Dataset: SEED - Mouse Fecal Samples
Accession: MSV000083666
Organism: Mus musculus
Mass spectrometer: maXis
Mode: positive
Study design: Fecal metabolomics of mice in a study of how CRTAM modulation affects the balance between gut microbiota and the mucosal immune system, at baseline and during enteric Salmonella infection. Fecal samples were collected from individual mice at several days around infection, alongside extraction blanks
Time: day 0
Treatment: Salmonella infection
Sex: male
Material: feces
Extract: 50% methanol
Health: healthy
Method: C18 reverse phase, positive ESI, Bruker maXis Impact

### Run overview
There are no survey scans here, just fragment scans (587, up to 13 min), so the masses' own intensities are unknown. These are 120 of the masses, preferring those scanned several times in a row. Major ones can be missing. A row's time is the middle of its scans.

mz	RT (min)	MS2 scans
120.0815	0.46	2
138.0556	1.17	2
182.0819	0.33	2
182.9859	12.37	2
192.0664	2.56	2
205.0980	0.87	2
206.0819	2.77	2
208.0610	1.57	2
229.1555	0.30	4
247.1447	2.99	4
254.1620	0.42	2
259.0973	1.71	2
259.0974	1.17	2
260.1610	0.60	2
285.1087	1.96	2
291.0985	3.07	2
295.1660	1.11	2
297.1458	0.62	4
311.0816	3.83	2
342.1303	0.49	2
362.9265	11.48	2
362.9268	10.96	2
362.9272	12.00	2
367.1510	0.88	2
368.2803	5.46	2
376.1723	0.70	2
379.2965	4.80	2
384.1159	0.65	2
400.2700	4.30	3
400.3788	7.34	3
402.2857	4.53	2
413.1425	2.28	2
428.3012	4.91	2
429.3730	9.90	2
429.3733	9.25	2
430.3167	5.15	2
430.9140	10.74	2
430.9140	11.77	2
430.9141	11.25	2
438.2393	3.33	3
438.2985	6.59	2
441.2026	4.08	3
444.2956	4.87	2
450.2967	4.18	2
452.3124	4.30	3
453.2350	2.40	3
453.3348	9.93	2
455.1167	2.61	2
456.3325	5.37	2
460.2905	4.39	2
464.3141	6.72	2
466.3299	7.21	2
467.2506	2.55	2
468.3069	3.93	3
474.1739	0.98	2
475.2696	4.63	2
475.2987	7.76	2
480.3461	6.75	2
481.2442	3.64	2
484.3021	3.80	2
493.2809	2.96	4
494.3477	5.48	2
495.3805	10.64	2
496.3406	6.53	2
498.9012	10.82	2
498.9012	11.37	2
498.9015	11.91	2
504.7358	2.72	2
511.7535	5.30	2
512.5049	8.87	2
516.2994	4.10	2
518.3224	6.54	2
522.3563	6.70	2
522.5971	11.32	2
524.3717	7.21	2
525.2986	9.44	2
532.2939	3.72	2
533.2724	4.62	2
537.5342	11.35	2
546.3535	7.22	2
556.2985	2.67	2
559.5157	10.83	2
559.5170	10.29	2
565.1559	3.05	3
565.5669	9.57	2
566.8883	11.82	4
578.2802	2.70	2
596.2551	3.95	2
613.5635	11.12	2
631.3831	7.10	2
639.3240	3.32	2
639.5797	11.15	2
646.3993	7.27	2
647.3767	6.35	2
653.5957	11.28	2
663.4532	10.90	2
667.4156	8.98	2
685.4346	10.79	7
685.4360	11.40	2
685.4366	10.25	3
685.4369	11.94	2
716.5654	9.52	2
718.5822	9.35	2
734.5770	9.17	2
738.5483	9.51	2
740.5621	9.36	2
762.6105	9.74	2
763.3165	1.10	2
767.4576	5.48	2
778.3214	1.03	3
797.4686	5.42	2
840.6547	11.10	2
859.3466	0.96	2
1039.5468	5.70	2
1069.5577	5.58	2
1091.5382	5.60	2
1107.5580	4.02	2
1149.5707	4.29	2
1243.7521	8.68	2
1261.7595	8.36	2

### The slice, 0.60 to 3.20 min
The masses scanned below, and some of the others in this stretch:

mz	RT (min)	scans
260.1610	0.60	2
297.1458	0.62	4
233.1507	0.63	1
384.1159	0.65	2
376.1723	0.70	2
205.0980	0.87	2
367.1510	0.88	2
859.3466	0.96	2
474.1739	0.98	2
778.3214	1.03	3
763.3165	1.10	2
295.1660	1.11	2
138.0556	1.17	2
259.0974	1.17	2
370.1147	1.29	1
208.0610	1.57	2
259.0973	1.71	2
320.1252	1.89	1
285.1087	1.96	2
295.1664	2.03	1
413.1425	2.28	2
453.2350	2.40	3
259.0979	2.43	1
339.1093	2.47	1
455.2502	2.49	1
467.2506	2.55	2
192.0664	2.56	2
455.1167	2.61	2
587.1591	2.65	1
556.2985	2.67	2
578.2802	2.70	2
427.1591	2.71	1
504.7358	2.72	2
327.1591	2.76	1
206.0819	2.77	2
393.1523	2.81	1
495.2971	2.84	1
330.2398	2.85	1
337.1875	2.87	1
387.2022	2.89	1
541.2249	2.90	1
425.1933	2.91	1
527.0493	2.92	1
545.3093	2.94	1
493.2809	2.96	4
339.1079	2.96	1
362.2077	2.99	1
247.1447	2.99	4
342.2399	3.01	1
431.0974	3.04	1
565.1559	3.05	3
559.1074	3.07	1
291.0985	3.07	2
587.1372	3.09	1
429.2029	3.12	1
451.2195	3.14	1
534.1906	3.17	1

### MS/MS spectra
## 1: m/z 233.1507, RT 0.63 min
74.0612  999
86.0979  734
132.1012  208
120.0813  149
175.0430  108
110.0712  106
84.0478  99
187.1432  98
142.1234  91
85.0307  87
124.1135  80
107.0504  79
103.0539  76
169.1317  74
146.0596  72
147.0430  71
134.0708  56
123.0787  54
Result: Ion formula C10H21N2O4+; adduct and structure open. This scan alone may not settle the call.

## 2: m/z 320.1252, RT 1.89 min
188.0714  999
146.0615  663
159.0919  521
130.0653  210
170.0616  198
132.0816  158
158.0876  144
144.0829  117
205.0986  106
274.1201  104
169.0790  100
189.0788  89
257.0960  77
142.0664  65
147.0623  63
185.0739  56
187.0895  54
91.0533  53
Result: Tentatively aspartyltryptophan, NC(CC(=O)O)C(=O)NC(Cc1c[nH]c2ccccc12)C(=O)O or a related isomer (C15H17N3O5, [M+H]+). (p = 0.61). Class: Carboxylic acids and derivatives.
Assigned peaks:
274.1201: C14H16N3O3+
205.0986: C11H13N2O2+
188.0714: C11H10NO2+
170.0616: C11H8NO+
159.0919: C10H11N2+
146.0615: C9H8NO+
142.0664: C10H8N+
132.0816: C9H10N+
130.0653: C9H8N+

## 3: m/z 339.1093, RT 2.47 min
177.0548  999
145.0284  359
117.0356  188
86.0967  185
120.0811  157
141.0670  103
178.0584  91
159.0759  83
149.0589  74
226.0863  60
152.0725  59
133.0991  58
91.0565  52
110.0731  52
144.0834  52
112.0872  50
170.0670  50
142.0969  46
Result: Small ions: 120.0811 C8H10N+, 86.0967 C5H12N+. Often a marker: 120.0811 (phenylalanine immonium), 86.0967 (leucine or isoleucine immonium); isomers are possible.

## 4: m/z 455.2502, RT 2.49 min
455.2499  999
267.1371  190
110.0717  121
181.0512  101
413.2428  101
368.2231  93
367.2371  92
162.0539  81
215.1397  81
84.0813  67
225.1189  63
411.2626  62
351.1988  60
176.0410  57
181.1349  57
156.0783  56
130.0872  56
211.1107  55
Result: Losses from the precursor: CO2 to 411.2626. Small ions: 130.0872 C6H12NO2+, 110.0717 C5H8N3+, 84.0813 C5H10N+. Often a marker: 110.0717 (histidine immonium), 84.0813 (lysine or pipecolate immonium); isomers are possible.

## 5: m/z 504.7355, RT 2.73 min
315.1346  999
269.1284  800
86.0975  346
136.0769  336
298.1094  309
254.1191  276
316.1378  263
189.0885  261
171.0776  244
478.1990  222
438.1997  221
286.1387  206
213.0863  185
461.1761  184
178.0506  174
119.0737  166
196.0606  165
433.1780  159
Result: Small ions: 136.0769 C8H10NO+, 86.0975 C5H12N+. Often a marker: 136.0769 (tyrosine immonium), 86.0975 (leucine or isoleucine immonium); isomers are possible.

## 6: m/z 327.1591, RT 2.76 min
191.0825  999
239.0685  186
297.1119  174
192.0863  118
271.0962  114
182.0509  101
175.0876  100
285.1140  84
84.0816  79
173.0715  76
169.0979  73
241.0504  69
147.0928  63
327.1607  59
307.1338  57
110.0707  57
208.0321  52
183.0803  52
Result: Losses from the precursor: C4H8 to 271.0962. Small ions: 147.0928 C9H11N2+, 84.0816 C5H10N+.

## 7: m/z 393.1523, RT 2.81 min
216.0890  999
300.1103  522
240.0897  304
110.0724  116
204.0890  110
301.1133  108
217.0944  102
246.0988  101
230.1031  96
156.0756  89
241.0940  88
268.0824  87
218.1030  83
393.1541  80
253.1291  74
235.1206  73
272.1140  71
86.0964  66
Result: [M+H]+ of C16H20N6O6; best candidate, uncertain: COC(=O)NC(C(=O)OC)C(O)Cc1c(C)nc2n(C)c3nc[nH]c3c(=O)n12. (p = 0.61).
Chance of each structure for C16H20N6O6 [M+H]+:
COC(=O)NC(C(=O)OC)C(O)Cc1c(C)nc2n(C)c3nc[nH]c3c(=O)n12, p=0.61
COC(=O)NC(CC(O)c1c(C)nc2n(C)c3nc[nH]c3c(=O)n12)C(=O)OC (in silico), p=0.03
not listed, p=0.36
Assigned peaks:
393.1541: C16H21N6O6+ (precursor)
300.1103: C14H14N5O3+
272.1140: C12H18NO6+
268.0824: C12H14NO6+
240.0897: C12H10N5O+
235.1206: C11H15N4O2+
230.1031: C10H16NO5+
218.1030: C9H16NO5+
216.0890: C10H10N5O+
204.0890: C9H10N5O+
110.0724: C5H8N3+
86.0964: C5H12N+

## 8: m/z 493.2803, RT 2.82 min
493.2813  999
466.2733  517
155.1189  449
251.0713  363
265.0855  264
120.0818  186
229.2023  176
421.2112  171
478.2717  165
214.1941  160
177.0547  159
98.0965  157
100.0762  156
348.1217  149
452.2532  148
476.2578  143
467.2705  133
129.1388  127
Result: Likely formula C28H36N4O4 ([M+H]+, ion C28H37N4O4+). This scan alone may not settle the call. (p = 0.79).
Chance of each structure for C28H36N4O4 [M+H]+:
O=C1C2c3cc(ccc3OC2c2ccc(O)cc2)C2CC(O)=NCCCN1CCCCNCCCN2, p=0.25
O=C1CC2NCCCNCCCCN(CCCN1)C(=O)C=Cc1ccc(O)c(c1)Oc1ccc2cc1, p=0.09
O=C1CC2NCCCNCCCCN(CCCN1)C(=O)C1c3c(cccc32)OC1c1ccc(O)cc1, p=0.08
O=C1CC2NCCCCNCCCN(CCCN1)C(=O)C1c3cc2ccc3OC1c1ccc(O)cc1, p=0.04
not listed, p=0.54
Assigned peaks:
493.2813: C28H37N4O4+ (precursor)
476.2578: C28H34N3O4+
466.2733: C27H36N3O4+
348.1217: C19H16N4O3+•
265.0855: C15H11N3O2+•
251.0713: C16H11O3+
229.2023: C11H25N4O+
177.0547: C10H9O3+
155.1189: C8H15N2O+
129.1388: C7H17N2+
120.0818: C8H10N+
100.0762: C5H10NO+
98.0965: C6H12N+

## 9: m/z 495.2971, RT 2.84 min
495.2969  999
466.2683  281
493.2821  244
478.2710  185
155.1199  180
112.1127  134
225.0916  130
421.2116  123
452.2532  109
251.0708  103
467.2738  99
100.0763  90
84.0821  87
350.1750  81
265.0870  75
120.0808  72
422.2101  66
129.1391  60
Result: Ion formula C28H39N4O4+; adduct and structure open. This scan alone may not settle the call.

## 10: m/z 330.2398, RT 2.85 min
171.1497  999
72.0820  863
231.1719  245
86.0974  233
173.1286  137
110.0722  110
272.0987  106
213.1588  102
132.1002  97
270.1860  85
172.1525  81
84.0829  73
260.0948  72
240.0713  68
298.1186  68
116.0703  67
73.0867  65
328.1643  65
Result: Likely formula C16H31N3O4 ([M+H]+, ion C16H32N3O4+). This scan alone may not settle the call. (p = 0.71).
Chance of each structure for C16H31N3O4 [M+H]+:
Val-Val-Ile, CCC(C)C(NC(=O)C(NC(=O)C(N)C(C)C)C(C)C)C(=O)O, p=0.11
Val-Val-Leu, CC(C)CC(NC(=O)C(NC(=O)C(N)C(C)C)C(C)C)C(=O)O, p=0.04
not listed, p=0.85
Assigned peaks:
231.1719: C11H23N2O3+
173.1286: C8H17N2O2+
171.1497: C9H19N2O+
116.0703: C5H10NO2+
110.0722: C5H8N3+
86.0974: C5H12N+
72.0820: C4H10N+

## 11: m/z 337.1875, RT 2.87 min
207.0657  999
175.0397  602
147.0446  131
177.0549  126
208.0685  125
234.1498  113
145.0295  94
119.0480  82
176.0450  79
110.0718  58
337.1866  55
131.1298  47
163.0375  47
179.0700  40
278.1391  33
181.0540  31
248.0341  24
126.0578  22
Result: [M+H]+ of C16H24N4O4; best candidate, uncertain: Sinapoylagmatine, COc1cc(C=CC(=O)NCCCCN=C(N)N)cc(OC)c1O. (p = 0.64). Class: Cinnamic acids and derivatives.
Chance of each structure for C16H24N4O4 [M+H]+:
Sinapoylagmatine, COc1cc(C=CC(=O)NCCCCN=C(N)N)cc(OC)c1O, p=0.64
not listed, p=0.36
Assigned peaks:
337.1866: C16H25N4O4+ (precursor)
234.1498: C14H20NO2+
207.0657: C11H11O4+
177.0549: C10H9O3+
175.0397: C10H7O3+
147.0446: C9H7O2+
145.0295: C9H5O2+
131.1298: C5H15N4+
110.0718: C5H8N3+

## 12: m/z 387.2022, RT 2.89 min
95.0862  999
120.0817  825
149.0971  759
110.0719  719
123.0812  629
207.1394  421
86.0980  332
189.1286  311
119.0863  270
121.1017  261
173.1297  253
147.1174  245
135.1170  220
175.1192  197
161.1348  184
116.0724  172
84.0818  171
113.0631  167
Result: Losses from the precursor: C6H12O6 to 207.1394. Small ions: 149.0971 C10H13O+, 147.1174 C11H15+, 135.1170 C10H15+, 123.0812 C8H11O+, 121.1017 C9H13+, 120.0817 C8H10N+, 119.0863 C9H11+, 95.0862 C7H11+, 84.0818 C5H10N+. Often a marker: 120.0817 (phenylalanine immonium), 84.0818 (lysine or pipecolate immonium); isomers are possible.

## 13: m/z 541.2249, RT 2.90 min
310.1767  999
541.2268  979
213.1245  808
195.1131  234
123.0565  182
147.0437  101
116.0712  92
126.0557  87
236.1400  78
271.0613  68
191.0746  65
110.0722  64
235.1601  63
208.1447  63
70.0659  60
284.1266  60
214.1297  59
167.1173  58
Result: Small ions: 126.0557 C6H8NO2+, 116.0712 C5H10NO2+, 70.0659 C4H8N+.

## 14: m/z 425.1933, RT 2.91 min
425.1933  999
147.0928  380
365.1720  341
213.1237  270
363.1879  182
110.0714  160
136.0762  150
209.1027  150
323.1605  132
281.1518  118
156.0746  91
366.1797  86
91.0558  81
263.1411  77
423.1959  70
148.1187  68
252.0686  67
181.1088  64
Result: Tentative composition C20H29N2O8+. This spectrum alone may not be enough to confirm it. (p = 0.53).
Assigned peaks:
425.1933: C20H29N2O8+ (precursor)
366.1797: C18H26N2O6+•
365.1720: C18H25N2O6+
323.1605: C16H23N2O5+
281.1518: C14H21N2O4+
263.1411: C14H19N2O3+
213.1237: C10H17N2O3+
209.1027: C8H17O6+
181.1088: C7H17O5+
147.0928: C9H11N2+
136.0762: C8H10NO+

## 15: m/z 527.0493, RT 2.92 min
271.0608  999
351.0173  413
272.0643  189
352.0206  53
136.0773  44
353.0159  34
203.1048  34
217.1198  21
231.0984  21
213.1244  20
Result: Tentatively O=C(O)C1OC(Oc2cc(O)c3c(=O)cc(-c4ccc(OS(=O)(=O)O)cc4)oc3c2)C(O)C(O)C1O or a related isomer (C21H18O14S, [M+H]+). (p = 0.51).
Chance of each structure for C21H18O14S [M+H]+:
O=C(O)C1OC(Oc2cc(O)c3c(=O)cc(-c4ccc(OS(=O)(=O)O)cc4)oc3c2)C(O)C(O)C1O, p=0.35
O=C(O)C1OC(Oc2cc(O)c3c(=O)c(-c4ccc(OS(=O)(=O)O)cc4)coc3c2)C(O)C(O)C1O, p=0.09
O=C(O)C1OC(Oc2ccc(-c3coc4cc(OS(=O)(=O)O)cc(O)c4c3=O)cc2)C(O)C(O)C1O, p=0.05
not listed, p=0.51
Assigned peaks:
351.0173: C15H11O8S+
271.0608: C15H11O5+

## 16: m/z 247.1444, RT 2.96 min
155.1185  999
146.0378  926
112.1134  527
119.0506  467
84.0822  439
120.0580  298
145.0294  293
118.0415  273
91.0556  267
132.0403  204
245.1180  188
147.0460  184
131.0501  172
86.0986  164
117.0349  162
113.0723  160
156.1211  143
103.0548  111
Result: Small ions: 113.0723 C5H9N2O+, 112.1134 C7H14N+, 103.0548 C8H7+.

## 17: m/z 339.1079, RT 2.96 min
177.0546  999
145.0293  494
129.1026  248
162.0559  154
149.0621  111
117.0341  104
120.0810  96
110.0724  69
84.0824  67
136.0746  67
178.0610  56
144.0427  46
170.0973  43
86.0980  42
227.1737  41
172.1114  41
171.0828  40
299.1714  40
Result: Losses from the precursor: C6H10O5 to 177.0546. Small ions: 120.0810 C8H10N+.

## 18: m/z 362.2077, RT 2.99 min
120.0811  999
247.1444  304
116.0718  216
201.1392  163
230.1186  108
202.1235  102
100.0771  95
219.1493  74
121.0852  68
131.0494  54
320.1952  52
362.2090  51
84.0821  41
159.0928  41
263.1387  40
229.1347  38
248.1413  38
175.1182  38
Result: Tentatively Val-Phe-Pro, CC(C)C(N)C(=O)NC(Cc1ccccc1)C(=O)N1CCCC1C(=O)O or a related isomer (C19H27N3O4, [M+H]+). (p = 0.52).
Chance of each structure for C19H27N3O4 [M+H]+:
Val-Phe-Pro, CC(C)C(N)C(=O)NC(Cc1ccccc1)C(=O)N1CCCC1C(=O)O, p=0.07
Phe-Val-Pro, CC(C)C(NC(=O)C(N)Cc1ccccc1)C(=O)N1CCCC1C(=O)O, p=0.05
not listed, p=0.88
Assigned peaks:
362.2090: C19H28N3O4+ (precursor)
247.1444: C14H19N2O2+
230.1186: C14H16NO2+
219.1493: C13H19N2O+
202.1235: C13H16NO+
201.1392: C13H17N2+
159.0928: C10H11N2+
131.0494: C9H7O+
120.0811: C8H10N+
116.0718: C5H10NO2+
100.0771: C5H10NO+
84.0821: C5H10N+

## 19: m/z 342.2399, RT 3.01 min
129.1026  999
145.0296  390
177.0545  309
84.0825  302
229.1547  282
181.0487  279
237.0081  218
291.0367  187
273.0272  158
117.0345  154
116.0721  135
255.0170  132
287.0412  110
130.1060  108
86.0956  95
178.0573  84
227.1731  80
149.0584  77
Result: Tentative composition C17H32N3O4+. (p = 0.54). Class: Carboxylic acids and derivatives.
Assigned peaks:
229.1547: C11H21N2O3+
145.0296: C9H5O2+
129.1026: C6H13N2O+
117.0345: C8H5O+
116.0721: C5H10NO2+

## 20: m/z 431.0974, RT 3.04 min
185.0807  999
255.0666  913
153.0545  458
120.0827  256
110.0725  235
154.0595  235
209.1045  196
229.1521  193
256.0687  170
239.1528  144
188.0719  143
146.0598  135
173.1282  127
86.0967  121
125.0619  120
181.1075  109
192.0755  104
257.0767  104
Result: Losses from the precursor: C6H8O6 to 255.0666. Small ions: 86.0967 C5H12N+.

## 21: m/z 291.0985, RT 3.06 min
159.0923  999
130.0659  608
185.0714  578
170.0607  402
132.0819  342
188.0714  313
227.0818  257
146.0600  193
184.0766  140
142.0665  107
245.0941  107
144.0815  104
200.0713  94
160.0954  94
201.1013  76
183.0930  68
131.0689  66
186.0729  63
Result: [M+H]+ of C14H14N2O5; best candidate, uncertain: Malonyltryptophan, O=C(O)CC(=O)NC(Cc1c[nH]c2ccccc12)C(=O)O. (p = 0.67). Class: Carboxylic acids and derivatives.
Chance of each structure for C14H14N2O5 [M+H]+:
Malonyltryptophan, O=C(O)CC(=O)NC(Cc1c[nH]c2ccccc12)C(=O)O, p=0.67
not listed, p=0.33
Assigned peaks:
245.0941: C13H13N2O3+
227.0818: C13H11N2O2+
200.0713: C12H10NO2+
188.0714: C11H10NO2+
185.0714: C11H9N2O+
184.0766: C12H10NO+
183.0930: C12H11N2+
170.0607: C11H8NO+
159.0923: C10H11N2+
146.0600: C9H8NO+
144.0815: C10H10N+
142.0665: C10H8N+
132.0819: C9H10N+
130.0659: C9H8N+

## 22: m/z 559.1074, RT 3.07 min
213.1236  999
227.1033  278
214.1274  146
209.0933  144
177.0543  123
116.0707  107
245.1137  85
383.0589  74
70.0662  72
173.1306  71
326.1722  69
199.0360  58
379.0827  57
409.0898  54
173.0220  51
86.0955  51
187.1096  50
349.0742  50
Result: Small ions: 116.0707 C5H10NO2+, 70.0662 C4H8N+.

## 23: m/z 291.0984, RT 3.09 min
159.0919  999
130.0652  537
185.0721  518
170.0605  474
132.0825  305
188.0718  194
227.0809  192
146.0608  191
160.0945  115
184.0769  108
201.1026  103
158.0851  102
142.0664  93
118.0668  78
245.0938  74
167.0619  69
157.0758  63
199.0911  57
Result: [M+H]+ of C14H14N2O5; best candidate, uncertain: Malonyltryptophan, O=C(O)CC(=O)NC(Cc1c[nH]c2ccccc12)C(=O)O. (p = 0.66). Class: Carboxylic acids and derivatives.
Chance of each structure for C14H14N2O5 [M+H]+:
Malonyltryptophan, O=C(O)CC(=O)NC(Cc1c[nH]c2ccccc12)C(=O)O, p=0.66
not listed, p=0.34
Assigned peaks:
245.0938: C13H13N2O3+
227.0809: C10H13NO5+•
201.1026: C12H13N2O+
188.0718: C11H10NO2+
185.0721: C11H9N2O+
184.0769: C12H10NO+
170.0605: C11H8NO+
167.0619: C11H7N2+
159.0919: C10H11N2+
158.0851: C10H10N2+•
157.0758: C10H9N2+
146.0608: C9H8NO+
142.0664: C10H8N+
130.0652: C9H8N+

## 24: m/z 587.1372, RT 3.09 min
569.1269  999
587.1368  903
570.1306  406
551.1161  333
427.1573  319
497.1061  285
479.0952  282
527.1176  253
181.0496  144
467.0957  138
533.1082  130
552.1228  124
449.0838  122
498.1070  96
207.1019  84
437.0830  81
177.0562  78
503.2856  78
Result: [M+Na]+ of C26H28O14; probably Schaftoside, O=c1cc(-c2ccc(O)cc2)oc2c(C3OCC(O)C(O)C3O)c(O)c(C3OC(CO)C(O)C(O)C3O)c(O)c12 or a near isomer. (p = 0.72). Class: Flavonoids.
Chance of each structure for C26H28O14 [M+Na]+:
Schaftoside, O=c1cc(-c2ccc(O)cc2)oc2c(C3OCC(O)C(O)C3O)c(O)c(C3OC(CO)C(O)C(O)C3O)c(O)c12, p=0.36
Isoschaftoside, O=c1cc(-c2ccc(O)cc2)oc2c(C3OC(CO)C(O)C(O)C3O)c(O)c(C3OCC(O)C(O)C3O)c(O)c12, p=0.15
Apigenin 6-C-glucoside 8-C-arabinoside, O=c1cc(-c2ccc(O)cc2)oc2c(C3OC(CO)C(O)C3O)c(O)c(C3OC(CO)C(O)C(O)C3O)c(O)c12, p=0.11
COc1ccc(-c2cc(=O)c3c(O)c(C4OCC(O)C(O)C4O)c(O)c(C4OCC(O)C(O)C4O)c3o2)cc1O, p=0.05
O=c1cc(-c2ccc(O)cc2)oc2c(C3OC(CO)C(O)C(O)C3O)c(O)c(C3OC(CO)C(O)C3O)c(O)c12, p=0.03
not listed, p=0.30
Assigned peaks:
587.1368: C26H28NaO14+ (precursor)
569.1269: C26H26NaO13+
527.1176: C24H24NaO12+
497.1061: C23H22NaO11+
479.0952: C23H20NaO10+
467.0957: C22H20NaO10+
207.1019: C12H15O3+
181.0496: C9H9O4+
177.0562: C10H9O3+

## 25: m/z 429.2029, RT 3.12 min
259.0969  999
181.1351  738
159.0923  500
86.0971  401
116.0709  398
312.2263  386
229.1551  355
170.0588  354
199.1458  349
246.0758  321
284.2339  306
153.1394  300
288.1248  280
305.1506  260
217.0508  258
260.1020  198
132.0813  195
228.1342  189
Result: Tentative composition C23H29N2O6+. This scan alone may not settle the call. (p = 0.76).
Assigned peaks:
305.1506: C16H21N2O4+
288.1248: C16H18NO4+
259.0969: C15H15O4+
229.1551: C11H21N2O3+
217.0508: C12H9O4+
199.1458: C10H19N2O2+
181.1351: C10H17N2O+
170.0588: C8H10O4+•
159.0923: C10H11N2+
153.1394: C9H17N2+
132.0813: C9H10N+
116.0709: C5H10NO2+
86.0971: C5H12N+

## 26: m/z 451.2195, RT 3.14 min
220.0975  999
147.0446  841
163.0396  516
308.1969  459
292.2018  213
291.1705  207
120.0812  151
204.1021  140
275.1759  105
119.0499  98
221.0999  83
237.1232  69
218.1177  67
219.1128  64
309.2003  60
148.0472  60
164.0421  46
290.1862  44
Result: Likely formula C21H30N4O7 ([M+H]+, ion C21H31N4O7+). (p = 0.93). Class: Polypeptides. This scan alone may not settle the call.
Chance of each structure for C21H30N4O7 [M+H]+:
CC(C)CC(NC(=O)CNC(=O)C(CC(=O)O)NC(=O)C(N)Cc1ccccc1)C(=O)O (in silico), p=0.13
CCC(C)C(NC(=O)CNC(=O)C(CC(=O)O)NC(=O)C(N)Cc1ccccc1)C(=O)O (in silico), p=0.05
not listed, p=0.82
Assigned peaks:
308.1969: C16H26N3O3+
292.2018: C16H26N3O2+
291.1705: C16H23N2O3+
290.1862: C16H24N3O2+
275.1759: C16H23N2O2+
220.0975: C12H14NO3+
219.1128: C12H15N2O2+
218.1177: C13H16NO2+
204.1021: C12H14NO2+
163.0396: C9H7O3+
147.0446: C9H7O2+
120.0812: C8H10N+
119.0499: C8H7O+

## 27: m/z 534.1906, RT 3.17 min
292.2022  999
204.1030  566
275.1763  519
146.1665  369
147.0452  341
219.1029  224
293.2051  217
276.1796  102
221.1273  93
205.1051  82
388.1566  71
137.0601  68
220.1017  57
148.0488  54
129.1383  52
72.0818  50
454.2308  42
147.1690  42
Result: Likely formula C25H31N3O8S ([M+H]+, ion C25H32N3O8S+). (p = 0.88). Class: Organic sulfuric acids and derivatives.
Chance of each structure for C25H31N3O8S [M+H]+:
O=C(C=Cc1ccc(O)cc1)NCCCCNCCCNC(=O)C=Cc1ccc(O)c(OS(=O)(=O)O)c1 (in silico), p=0.12
O=C(C=Cc1ccc(O)cc1)NCCCCNCCCNC(=O)C=Cc1ccc(OS(=O)(=O)O)c(O)c1 (in silico), p=0.05
not listed, p=0.83
Assigned peaks:
292.2022: C16H26N3O2+
275.1763: C16H23N2O2+
220.1017: C9H18NO3S+
219.1029: C13H15O3+
204.1030: C12H14NO2+
147.0452: C9H7O2+
146.1665: C7H20N3+
137.0601: C8H9O2+
129.1383: C7H17N2+
72.0818: C4H10N+

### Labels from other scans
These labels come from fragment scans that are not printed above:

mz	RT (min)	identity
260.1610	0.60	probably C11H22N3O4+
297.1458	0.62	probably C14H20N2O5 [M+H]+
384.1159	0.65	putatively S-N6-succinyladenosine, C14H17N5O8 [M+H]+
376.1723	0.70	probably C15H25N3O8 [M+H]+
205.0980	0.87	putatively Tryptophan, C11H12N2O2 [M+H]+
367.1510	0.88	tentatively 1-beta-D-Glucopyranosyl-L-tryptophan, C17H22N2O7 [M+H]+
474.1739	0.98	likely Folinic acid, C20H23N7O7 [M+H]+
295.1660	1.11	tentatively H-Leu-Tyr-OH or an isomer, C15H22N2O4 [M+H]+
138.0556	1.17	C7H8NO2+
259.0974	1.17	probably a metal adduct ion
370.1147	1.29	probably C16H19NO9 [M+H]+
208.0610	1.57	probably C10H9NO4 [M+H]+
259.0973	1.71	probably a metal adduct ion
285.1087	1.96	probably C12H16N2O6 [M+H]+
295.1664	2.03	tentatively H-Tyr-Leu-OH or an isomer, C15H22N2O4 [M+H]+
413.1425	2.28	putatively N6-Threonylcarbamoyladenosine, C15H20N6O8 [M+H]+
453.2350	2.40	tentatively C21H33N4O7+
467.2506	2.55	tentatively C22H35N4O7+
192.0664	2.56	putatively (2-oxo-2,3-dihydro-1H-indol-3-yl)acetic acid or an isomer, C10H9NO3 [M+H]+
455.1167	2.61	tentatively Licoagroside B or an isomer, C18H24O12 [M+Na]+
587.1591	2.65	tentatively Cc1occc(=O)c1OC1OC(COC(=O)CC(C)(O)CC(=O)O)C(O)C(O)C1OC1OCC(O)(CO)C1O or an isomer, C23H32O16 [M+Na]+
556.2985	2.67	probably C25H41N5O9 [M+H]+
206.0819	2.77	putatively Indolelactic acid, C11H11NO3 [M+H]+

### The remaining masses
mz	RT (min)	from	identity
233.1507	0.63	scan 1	probably C10H21N2O4+
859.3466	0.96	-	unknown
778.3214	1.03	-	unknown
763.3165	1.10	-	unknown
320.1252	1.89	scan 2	tentatively aspartyltryptophan or an isomer, C15H17N3O5 [M+H]+
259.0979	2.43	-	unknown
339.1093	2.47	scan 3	unknown
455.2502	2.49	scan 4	unknown
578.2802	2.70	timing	probably [M+Na]+ of the molecule that gives 556.2985 (C25H41N5O9)
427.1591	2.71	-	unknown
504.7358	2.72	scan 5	unknown
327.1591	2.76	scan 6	unknown
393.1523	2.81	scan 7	tentatively COC(=O)NC(C(=O)OC)C(O)Cc1c(C)nc2n(C)c3nc[nH]c3c(=O)n12, C16H20N6O6 [M+H]+
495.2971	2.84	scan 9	probably C28H39N4O4+
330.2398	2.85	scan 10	probably C16H31N3O4 [M+H]+
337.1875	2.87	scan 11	tentatively Sinapoylagmatine, C16H24N4O4 [M+H]+
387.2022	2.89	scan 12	unknown
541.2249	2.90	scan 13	unknown
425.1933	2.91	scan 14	tentatively C20H29N2O8+
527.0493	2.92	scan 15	tentatively O=C(O)C1OC(Oc2cc(O)c3c(=O)cc(-c4ccc(OS(=O)(=O)O)cc4)oc3c2)C(O)C(O)C1O or an isomer, C21H18O14S [M+H]+
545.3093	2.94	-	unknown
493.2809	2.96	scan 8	probably C28H36N4O4 [M+H]+
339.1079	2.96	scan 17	unknown
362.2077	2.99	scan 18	tentatively Val-Phe-Pro or an isomer, C19H27N3O4 [M+H]+
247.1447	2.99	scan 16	unknown
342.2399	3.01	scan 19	tentatively C17H32N3O4+
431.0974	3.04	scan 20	unknown
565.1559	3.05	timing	probably [M+H]+ of the molecule that gives 587.1372 (likely Schaftoside or an isomer)
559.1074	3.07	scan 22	unknown
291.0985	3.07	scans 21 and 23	tentatively Malonyltryptophan, C14H14N2O5 [M+H]+
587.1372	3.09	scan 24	likely Schaftoside or an isomer, C26H28O14 [M+Na]+
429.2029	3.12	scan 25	tentatively C23H29N2O6+
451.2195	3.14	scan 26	probably C21H30N4O7 [M+H]+
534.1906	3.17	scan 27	probably C25H31N3O8S [M+H]+

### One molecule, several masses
- At 2.67 min, 2 masses probably come from one molecule, C25H41N5O9: 556.2985 [M+H]+ and 578.2802 [M+Na]+.
- At 3.09 min, 2 masses probably come from one molecule, likely Schaftoside or an isomer (C26H28O14): 587.1372 [M+Na]+ and 565.1559 [M+H]+.